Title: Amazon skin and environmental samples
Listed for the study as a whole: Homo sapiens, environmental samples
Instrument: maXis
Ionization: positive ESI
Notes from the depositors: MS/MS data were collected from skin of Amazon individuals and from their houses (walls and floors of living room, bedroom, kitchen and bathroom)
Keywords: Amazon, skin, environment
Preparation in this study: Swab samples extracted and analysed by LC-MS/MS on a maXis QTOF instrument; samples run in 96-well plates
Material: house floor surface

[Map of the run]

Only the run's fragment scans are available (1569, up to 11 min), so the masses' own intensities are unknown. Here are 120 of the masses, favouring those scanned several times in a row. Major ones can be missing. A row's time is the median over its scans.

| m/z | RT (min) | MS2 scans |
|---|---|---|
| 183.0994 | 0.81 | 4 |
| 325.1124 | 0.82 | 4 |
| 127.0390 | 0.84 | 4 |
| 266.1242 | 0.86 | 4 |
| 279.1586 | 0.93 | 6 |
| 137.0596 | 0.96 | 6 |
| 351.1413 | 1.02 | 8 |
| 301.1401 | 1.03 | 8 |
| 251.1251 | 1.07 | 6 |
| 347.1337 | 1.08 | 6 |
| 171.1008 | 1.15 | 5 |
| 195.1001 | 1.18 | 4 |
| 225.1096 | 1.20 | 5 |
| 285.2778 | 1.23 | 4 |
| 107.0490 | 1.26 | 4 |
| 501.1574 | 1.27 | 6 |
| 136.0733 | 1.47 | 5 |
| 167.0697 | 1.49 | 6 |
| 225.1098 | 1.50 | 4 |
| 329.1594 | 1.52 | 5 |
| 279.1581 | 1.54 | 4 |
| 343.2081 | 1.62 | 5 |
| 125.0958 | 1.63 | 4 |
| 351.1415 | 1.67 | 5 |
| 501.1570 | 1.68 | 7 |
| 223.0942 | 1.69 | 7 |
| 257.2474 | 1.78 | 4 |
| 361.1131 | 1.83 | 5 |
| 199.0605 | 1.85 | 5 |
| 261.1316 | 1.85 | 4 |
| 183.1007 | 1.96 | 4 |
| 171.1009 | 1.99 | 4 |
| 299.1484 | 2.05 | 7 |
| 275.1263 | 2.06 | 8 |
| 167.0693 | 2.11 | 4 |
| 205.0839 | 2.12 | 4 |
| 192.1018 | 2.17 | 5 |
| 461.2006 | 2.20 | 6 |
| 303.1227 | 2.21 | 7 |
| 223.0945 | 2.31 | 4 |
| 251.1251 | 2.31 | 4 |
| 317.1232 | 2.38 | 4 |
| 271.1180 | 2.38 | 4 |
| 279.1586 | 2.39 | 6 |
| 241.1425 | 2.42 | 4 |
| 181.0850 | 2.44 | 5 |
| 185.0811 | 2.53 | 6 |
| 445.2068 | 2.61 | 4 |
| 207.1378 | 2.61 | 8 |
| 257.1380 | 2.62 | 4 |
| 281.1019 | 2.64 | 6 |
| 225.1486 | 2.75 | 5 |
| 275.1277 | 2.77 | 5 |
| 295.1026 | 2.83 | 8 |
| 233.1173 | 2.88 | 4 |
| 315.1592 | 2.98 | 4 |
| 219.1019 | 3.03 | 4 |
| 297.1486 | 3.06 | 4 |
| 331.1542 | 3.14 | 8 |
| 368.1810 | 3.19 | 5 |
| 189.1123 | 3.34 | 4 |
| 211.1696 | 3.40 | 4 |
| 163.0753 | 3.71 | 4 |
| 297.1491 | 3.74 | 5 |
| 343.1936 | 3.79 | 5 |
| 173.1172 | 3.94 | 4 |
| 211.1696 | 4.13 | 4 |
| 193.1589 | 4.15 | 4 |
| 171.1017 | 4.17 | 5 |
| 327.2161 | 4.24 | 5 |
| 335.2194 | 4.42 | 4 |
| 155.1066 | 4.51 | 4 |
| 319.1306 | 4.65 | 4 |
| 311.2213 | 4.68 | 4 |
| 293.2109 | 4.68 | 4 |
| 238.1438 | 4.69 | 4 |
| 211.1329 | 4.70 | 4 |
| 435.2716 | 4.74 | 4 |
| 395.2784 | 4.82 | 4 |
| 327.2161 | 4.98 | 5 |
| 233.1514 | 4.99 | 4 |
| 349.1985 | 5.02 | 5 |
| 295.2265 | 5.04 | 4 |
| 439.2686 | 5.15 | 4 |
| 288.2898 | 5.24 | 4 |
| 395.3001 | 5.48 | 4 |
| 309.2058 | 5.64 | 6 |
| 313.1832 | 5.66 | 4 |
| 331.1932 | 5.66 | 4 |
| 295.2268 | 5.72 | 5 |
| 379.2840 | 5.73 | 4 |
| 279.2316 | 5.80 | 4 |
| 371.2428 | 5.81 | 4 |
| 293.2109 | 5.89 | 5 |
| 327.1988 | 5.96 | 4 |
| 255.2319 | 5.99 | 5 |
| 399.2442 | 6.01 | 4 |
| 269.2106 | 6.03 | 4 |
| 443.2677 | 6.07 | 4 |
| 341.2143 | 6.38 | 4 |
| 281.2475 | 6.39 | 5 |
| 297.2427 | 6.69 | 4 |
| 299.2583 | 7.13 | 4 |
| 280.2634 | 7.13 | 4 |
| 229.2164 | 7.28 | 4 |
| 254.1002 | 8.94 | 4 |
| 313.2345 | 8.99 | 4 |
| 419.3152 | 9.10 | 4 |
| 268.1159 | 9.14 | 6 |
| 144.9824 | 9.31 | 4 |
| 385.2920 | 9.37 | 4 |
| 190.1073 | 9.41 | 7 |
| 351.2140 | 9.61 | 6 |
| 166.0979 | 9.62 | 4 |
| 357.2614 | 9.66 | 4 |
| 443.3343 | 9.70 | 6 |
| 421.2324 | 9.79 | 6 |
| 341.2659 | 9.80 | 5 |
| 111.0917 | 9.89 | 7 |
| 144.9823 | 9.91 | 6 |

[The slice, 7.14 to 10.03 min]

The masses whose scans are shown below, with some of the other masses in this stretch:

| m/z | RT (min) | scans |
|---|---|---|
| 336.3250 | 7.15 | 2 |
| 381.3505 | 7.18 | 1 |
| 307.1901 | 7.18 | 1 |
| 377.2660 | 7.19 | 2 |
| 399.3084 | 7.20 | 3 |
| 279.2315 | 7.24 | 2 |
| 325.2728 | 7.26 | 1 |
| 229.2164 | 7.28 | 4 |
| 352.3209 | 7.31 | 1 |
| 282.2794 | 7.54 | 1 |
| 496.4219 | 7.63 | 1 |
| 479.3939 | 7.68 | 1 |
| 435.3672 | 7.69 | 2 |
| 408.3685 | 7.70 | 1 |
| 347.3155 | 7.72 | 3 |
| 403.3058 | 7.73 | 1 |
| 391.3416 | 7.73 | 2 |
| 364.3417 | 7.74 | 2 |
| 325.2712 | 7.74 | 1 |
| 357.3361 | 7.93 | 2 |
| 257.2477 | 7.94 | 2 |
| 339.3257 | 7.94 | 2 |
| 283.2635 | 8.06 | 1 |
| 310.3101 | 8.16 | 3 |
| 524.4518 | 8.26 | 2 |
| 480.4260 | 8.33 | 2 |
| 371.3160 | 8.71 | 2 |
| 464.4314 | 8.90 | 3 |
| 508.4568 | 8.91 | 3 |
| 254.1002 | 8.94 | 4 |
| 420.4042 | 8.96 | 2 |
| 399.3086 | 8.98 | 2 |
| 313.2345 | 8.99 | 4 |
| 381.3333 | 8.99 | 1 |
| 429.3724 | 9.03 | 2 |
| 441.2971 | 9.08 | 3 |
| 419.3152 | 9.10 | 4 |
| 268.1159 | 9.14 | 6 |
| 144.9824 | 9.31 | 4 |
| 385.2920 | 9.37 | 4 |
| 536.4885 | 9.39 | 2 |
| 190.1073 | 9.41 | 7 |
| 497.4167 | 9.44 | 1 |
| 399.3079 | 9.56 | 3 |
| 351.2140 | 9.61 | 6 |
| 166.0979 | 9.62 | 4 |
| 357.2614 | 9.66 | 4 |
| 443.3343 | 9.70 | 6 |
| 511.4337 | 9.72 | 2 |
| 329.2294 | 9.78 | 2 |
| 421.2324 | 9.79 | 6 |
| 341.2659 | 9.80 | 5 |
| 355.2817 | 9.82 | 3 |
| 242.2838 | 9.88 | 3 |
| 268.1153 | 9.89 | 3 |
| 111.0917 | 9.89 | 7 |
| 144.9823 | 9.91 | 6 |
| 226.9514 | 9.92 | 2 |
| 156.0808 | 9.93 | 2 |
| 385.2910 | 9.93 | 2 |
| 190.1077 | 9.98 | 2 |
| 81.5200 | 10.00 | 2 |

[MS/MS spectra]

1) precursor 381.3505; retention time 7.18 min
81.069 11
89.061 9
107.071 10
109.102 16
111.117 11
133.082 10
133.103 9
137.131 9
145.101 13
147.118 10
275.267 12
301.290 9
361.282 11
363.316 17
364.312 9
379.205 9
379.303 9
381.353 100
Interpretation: Best ion formula, uncertain: C28H45+. This scan alone may not settle the call.

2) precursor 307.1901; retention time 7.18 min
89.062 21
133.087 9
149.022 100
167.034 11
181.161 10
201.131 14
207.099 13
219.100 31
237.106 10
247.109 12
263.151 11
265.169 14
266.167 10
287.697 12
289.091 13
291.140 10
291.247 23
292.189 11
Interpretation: Best ion formula, uncertain: C18H27O4+.

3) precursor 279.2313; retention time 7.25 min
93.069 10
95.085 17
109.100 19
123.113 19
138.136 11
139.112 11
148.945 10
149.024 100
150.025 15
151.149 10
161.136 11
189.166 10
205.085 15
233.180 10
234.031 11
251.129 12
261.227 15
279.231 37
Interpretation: The ion is C18H31O2+. This scan alone may not settle the call. Some main peaks are unassigned, so the spectrum may be mixed.

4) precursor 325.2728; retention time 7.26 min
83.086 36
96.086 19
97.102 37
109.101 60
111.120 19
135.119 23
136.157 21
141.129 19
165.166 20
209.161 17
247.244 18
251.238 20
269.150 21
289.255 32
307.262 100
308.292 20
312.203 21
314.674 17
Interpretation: Best ion formula, uncertain: C20H37O3+.

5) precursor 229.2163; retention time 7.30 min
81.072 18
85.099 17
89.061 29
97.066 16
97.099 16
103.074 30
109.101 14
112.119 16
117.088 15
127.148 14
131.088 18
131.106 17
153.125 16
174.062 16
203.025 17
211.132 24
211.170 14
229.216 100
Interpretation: The ion is C14H29O2+. Some main peaks are unassigned, so the spectrum may be mixed.

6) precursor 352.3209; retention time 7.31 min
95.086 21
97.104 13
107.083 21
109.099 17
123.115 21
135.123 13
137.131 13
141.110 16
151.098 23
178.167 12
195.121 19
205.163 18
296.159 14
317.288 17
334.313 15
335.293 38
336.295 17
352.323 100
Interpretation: Tentatively the lipid NAE 20:2 (C22H41NO2, [M+H]+).

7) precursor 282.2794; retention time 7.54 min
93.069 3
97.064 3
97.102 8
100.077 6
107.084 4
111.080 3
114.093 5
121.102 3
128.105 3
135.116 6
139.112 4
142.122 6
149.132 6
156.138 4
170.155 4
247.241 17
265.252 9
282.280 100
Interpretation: Tentatively the lipid FA 18:1 amide (C18H35NO, [M+H]+).
Annotated peaks: 93.069 C7H9+; 97.102 C7H13+; 111.080 C7H11O+; 135.116 C10H15+; 139.112 C9H15O+; 142.122 C8H16NO+; 149.132 C11H17+; 156.138 C9H18NO+; 170.155 C10H20NO+; 247.241 C18H31+ loss of H2O + NH3; 265.252 C18H33O+ loss of NH3; 282.280 C18H36NO+ precursor

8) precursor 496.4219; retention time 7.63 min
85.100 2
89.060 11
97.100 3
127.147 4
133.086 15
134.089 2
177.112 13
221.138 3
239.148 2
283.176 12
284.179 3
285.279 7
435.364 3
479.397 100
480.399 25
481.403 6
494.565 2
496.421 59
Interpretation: C26H58NO7+; most likely C26H54O7 as [M+NH4]+. No structure assigned. Class: Organooxygen compounds.
Annotated peaks: 283.176 C12H27O7+; 479.397 C26H55O7+ loss of NH3; 496.421 C26H58NO7+ precursor
Structure candidates for C26H54O7 [M+NH4]+, most likely first: 3,6,9,12,15,18-Hexaoxadotriacontan-1-ol, CCCCCCCCCCCCCCOCCOCCOCCOCCOCCOCCO 54%; none of these 46%

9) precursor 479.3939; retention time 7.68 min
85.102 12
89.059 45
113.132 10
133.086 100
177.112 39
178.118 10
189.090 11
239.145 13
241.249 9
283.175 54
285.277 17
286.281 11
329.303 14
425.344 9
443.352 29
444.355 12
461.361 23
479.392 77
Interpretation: Appears at about the same time as scan 8, and the two masses fit one molecule, C26H54O7, as [M+NH4]+ there and [M+H]+ here. That would make the ion C26H55O7+.
Annotated peaks: 85.102 C6H13+; 113.132 C8H17+; 283.175 C12H27O7+; 479.392 C26H55O7+ precursor

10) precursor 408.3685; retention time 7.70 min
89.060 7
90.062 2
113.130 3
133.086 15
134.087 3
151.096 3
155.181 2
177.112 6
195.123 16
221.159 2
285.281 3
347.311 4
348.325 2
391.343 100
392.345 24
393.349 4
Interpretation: Tentatively 2-[2-[2-(2-tetradecoxyethoxy)ethoxy]ethoxy]ethanol, CCCCCCCCCCCCCCOCCOCCOCCOCCO or a related isomer (C22H46O5, [M+NH4]+). Class: Organooxygen compounds.
Annotated peaks: 195.123 C8H19O5+; 391.343 C22H47O5+ loss of NH3

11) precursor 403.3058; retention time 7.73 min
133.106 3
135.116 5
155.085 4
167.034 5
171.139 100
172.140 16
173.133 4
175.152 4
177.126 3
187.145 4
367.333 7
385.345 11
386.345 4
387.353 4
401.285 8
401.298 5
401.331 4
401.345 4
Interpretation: Tentatively Triethylene glycol bis(2-ethylhexanoate), CCCCC(CC)C(=O)OCCOCCOCCOC(=O)C(CC)CCCC or a related isomer (C22H42O6, [M+H]+).
Annotated peaks: 135.116 C10H15+; 171.139 C10H19O2+
Structure candidates for C22H42O6 [M+H]+, most likely first: Triethylene glycol bis(2-ethylhexanoate), CCCCC(CC)C(=O)OCCOCCOCCOC(=O)C(CC)CCCC 47%; CCCCC(CC)C(=O)OC(C)OCCOC(C)OC(=O)C(CC)CCCC 5%; CCCC(CCC)C(=O)OCCOCCOCCOC(=O)C(CCC)CCC (in silico) 3%; none of these 45%

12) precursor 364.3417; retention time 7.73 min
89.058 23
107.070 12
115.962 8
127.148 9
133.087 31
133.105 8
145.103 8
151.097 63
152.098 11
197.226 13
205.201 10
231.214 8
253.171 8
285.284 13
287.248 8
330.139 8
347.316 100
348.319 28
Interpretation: C20H46NO4+; most likely C20H42O4 as [M+NH4]+. No structure assigned.
Annotated peaks: 107.070 C4H11O3+; 127.148 C9H19+; 151.097 C6H15O4+; 197.226 C14H29+; 347.316 C20H43O4+ loss of NH3
Structure candidates for C20H42O4 [M+NH4]+, most likely first: 2-[2-(2-tetradecoxyethoxy)ethoxy]ethanol, CCCCCCCCCCCCCCOCCOCCOCCO 38%; 2-[2-(2-tetradecan-2-yloxyethoxy)ethoxy]ethanol, CCCCCCCCCCCCC(C)OCCOCCOCCO 9%; none of these 53%

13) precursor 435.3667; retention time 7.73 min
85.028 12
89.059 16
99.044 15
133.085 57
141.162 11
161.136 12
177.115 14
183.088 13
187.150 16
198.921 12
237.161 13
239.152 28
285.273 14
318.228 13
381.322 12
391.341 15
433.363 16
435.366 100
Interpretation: Best ion formula, uncertain: C24H51O6+. This scan alone may not settle the call.

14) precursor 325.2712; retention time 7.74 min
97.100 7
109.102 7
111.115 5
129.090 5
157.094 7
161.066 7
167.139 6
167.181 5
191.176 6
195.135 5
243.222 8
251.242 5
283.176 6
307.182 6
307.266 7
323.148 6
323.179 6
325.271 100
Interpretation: Best ion formula, uncertain: C18H38NaO3+. Another ion of the same compound would help confirm this.

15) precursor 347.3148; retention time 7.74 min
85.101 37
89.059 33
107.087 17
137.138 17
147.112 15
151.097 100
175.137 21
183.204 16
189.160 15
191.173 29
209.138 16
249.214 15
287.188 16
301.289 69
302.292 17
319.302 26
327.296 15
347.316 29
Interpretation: Elutes with scan 12, and together they fit one molecule, C20H42O4, as [M+NH4]+ there and [M+H]+ here. That would make the ion C20H43O4+.

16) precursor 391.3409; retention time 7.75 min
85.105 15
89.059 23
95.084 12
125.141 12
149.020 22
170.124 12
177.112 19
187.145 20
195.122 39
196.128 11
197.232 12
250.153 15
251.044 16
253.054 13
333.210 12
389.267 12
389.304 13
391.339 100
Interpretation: Appears at about the same time as scan 10, and the two masses fit one molecule, C22H46O5, as [M+NH4]+ there and [M+H]+ here. The ion is then C22H47O5+.

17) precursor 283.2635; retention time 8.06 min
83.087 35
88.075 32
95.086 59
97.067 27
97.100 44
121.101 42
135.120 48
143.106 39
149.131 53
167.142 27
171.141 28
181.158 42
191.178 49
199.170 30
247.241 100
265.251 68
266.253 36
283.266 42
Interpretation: The ion is C18H35O2+.

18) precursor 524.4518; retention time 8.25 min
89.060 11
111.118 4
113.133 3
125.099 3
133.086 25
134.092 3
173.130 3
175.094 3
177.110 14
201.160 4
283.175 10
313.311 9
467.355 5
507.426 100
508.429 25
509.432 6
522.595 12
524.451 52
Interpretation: C28H62NO7+; most likely C28H58O7 as [M+NH4]+. No structure assigned. Class: Organooxygen compounds.
Annotated peaks: 283.175 C12H27O7+; 507.426 C28H59O7+ loss of NH3; 524.451 C28H62NO7+ precursor
Structure candidates for C28H58O7 [M+NH4]+, most likely first: CCCCCCCCCCCCCCCCOCCOCCOCCOCCOCCOCCO 52%; none of these 48%

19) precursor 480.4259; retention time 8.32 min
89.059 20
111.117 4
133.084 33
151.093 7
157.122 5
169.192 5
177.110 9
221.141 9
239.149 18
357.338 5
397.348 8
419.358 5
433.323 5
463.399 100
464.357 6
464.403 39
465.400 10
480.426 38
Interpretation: C26H58NO6+; most likely C26H54O6 as [M+NH4]+. No structure assigned. Class: Organooxygen compounds.
Annotated peaks: 111.117 C8H15+; 157.122 C9H17O2+; 239.149 C10H23O6+; 463.399 C26H55O6+ loss of NH3; 480.426 C26H58NO6+ precursor
Structure candidates for C26H54O6 [M+NH4]+, most likely first: 2-[2-[2-[2-(2-hexadecoxyethoxy)ethoxy]ethoxy]ethoxy]ethanol, CCCCCCCCCCCCCCCCOCCOCCOCCOCCOCCO 46%; none of these 54%

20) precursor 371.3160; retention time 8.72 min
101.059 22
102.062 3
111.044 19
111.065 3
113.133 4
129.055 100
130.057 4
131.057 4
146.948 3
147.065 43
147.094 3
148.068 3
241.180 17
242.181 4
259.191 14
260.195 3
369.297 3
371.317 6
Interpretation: [M+H]+ of C22H42O4. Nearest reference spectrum Di(2-ethylhexyl) adipate, CCCCC(CC)COC(=O)CCCCC(=O)OCC(CC)CCCC; the fit is partial, so an isomer is as likely. (Fatty Acyls).
Annotated peaks: 101.059 C5H9O2+; 111.044 C6H7O2+; 129.055 C6H9O3+; 147.065 C6H11O4+; 241.180 C14H25O3+; 259.191 C14H27O4+; 371.317 C22H43O4+ precursor

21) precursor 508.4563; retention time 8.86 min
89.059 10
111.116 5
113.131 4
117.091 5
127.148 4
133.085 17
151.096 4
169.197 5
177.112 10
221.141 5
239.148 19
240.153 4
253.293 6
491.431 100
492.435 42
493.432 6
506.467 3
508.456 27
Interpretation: C28H62NO6+; most likely C28H58O6 as [M+NH4]+. No structure assigned. Class: Organooxygen compounds.
Annotated peaks: 111.116 C8H15+; 117.091 C6H13O2+; 239.148 C10H23O6+; 491.431 C28H59O6+ loss of NH3; 508.456 C28H62NO6+ precursor
Structure candidates for C28H58O6 [M+NH4]+, most likely first: 2-[2-[2-[2-(2-octadecoxyethoxy)ethoxy]ethoxy]ethoxy]ethanol, CCCCCCCCCCCCCCCCCCOCCOCCOCCOCCOCCO 44%; none of these 56%

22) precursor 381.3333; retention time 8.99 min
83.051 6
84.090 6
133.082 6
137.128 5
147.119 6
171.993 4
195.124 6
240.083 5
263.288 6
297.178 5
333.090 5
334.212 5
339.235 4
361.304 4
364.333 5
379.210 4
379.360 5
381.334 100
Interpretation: Best ion formula, uncertain: C22H46NaO3+. Another ion of the same compound would help confirm this.

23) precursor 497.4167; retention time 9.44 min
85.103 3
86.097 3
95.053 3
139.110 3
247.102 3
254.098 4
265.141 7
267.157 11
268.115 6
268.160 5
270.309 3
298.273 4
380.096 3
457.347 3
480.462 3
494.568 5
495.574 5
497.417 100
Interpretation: Low-mass fragments fit 86.097 C5H12N+. Often a marker: 86.097 (leucine or isoleucine immonium); isomers are possible.

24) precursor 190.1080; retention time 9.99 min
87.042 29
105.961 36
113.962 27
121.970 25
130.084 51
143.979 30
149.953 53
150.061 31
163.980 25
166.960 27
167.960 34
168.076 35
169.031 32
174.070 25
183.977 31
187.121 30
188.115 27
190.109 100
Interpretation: Best ion formula, uncertain: C8H16NO4+. Some main peaks are unassigned, so the spectrum may be mixed.

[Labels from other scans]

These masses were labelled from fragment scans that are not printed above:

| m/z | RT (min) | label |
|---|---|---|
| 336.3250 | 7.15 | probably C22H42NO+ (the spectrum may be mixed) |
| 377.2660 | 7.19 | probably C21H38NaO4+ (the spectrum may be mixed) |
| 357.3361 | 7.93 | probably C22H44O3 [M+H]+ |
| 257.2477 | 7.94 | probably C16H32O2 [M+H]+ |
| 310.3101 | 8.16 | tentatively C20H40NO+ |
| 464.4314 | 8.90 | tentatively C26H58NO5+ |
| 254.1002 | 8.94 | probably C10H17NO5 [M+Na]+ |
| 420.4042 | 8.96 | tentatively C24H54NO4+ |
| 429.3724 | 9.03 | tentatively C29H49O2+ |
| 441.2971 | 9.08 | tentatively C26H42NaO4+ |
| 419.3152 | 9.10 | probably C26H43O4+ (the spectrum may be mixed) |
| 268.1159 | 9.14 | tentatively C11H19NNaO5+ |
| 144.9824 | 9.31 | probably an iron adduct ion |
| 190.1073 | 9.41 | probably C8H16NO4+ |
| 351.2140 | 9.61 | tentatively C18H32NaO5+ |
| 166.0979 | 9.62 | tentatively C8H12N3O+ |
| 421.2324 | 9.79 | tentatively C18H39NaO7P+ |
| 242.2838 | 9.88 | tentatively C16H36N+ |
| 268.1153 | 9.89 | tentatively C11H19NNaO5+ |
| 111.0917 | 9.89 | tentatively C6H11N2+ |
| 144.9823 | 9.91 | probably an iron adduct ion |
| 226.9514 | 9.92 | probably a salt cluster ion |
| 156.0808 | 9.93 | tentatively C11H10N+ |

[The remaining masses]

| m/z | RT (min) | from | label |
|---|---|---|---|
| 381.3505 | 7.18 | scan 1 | tentatively C28H45+ |
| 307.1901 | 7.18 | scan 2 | tentatively C18H27O4+ |
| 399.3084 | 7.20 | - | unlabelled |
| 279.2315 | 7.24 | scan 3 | probably C18H31O2+ (the spectrum may be mixed) |
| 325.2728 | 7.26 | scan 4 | tentatively C20H37O3+ |
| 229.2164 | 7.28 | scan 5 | probably C14H29O2+ (the spectrum may be mixed) |
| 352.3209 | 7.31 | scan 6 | tentatively NAE 20:2, C22H41NO2 [M+H]+ |
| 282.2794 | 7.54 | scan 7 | tentatively FA 18:1 amide, C18H35NO [M+H]+, usually a lab contaminant |
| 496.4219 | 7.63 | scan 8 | probably C26H54O7 [M+NH4]+ |
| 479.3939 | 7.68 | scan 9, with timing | probably [M+H]+ of the molecule that gives 496.4219 (C26H54O7) |
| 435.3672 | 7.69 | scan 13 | tentatively C24H51O6+ |
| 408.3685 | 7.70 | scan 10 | tentatively 2-[2-[2-(2-tetradecoxyethoxy)ethoxy]ethoxy]ethanol or an isomer, C22H46O5 [M+NH4]+, usually a lab contaminant |
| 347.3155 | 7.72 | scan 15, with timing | probably [M+H]+ of the molecule that gives 364.3417 (C20H42O4) |
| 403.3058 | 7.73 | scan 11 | tentatively Triethylene glycol bis(2-ethylhexanoate) or an isomer, C22H42O6 [M+H]+, usually a lab contaminant |
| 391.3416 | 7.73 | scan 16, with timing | probably [M+H]+ of the molecule that gives 408.3685 (C22H46O5), usually a lab contaminant |
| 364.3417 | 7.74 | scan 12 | probably C20H42O4 [M+NH4]+ |
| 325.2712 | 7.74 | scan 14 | tentatively C18H38NaO3+ |
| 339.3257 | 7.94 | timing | probably [M+H-H2O]+ of the molecule that gives 357.3361 (C22H44O3) |
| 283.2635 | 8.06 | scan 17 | probably C18H35O2+ |
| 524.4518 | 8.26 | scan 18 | probably C28H58O7 [M+NH4]+ |
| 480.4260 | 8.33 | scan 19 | probably C26H54O6 [M+NH4]+ |
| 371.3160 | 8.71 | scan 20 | tentatively Di(2-ethylhexyl) adipate or an isomer, C22H42O4 [M+H]+, usually a lab contaminant |
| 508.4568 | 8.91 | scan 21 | probably C28H58O6 [M+NH4]+ |
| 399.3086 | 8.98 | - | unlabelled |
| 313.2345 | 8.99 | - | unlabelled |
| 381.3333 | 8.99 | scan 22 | tentatively C22H46NaO3+ |
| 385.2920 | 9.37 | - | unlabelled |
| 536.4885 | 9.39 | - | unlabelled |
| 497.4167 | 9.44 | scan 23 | unlabelled |
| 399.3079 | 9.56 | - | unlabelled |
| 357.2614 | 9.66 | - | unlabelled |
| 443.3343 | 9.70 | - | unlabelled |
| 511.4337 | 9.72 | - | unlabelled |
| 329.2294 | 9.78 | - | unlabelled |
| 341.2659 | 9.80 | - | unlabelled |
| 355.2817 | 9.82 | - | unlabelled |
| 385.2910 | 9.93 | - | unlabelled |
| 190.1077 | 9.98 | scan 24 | tentatively C8H16NO4+ (the spectrum may be mixed) |
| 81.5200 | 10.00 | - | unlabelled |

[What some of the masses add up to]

- At 7.63 min, 2 masses probably come from one molecule, C26H54O7: 496.4219 [M+NH4]+ and 479.3939 [M+H]+.
- At 7.70 min, 2 masses probably come from one molecule, tentatively 2-[2-[2-(2-tetradecoxyethoxy)ethoxy]ethoxy]ethanol or an isomer (C22H46O5), usually a lab contaminant: 408.3685 [M+NH4]+ and 391.3416 [M+H]+.
- At 7.74 min, 2 masses probably come from one molecule, C20H42O4: 364.3417 [M+NH4]+ and 347.3155 [M+H]+.
- At 7.93 min, 2 masses probably come from one molecule, C22H44O3: 357.3361 [M+H]+ and 339.3257 [M+H-H2O]+.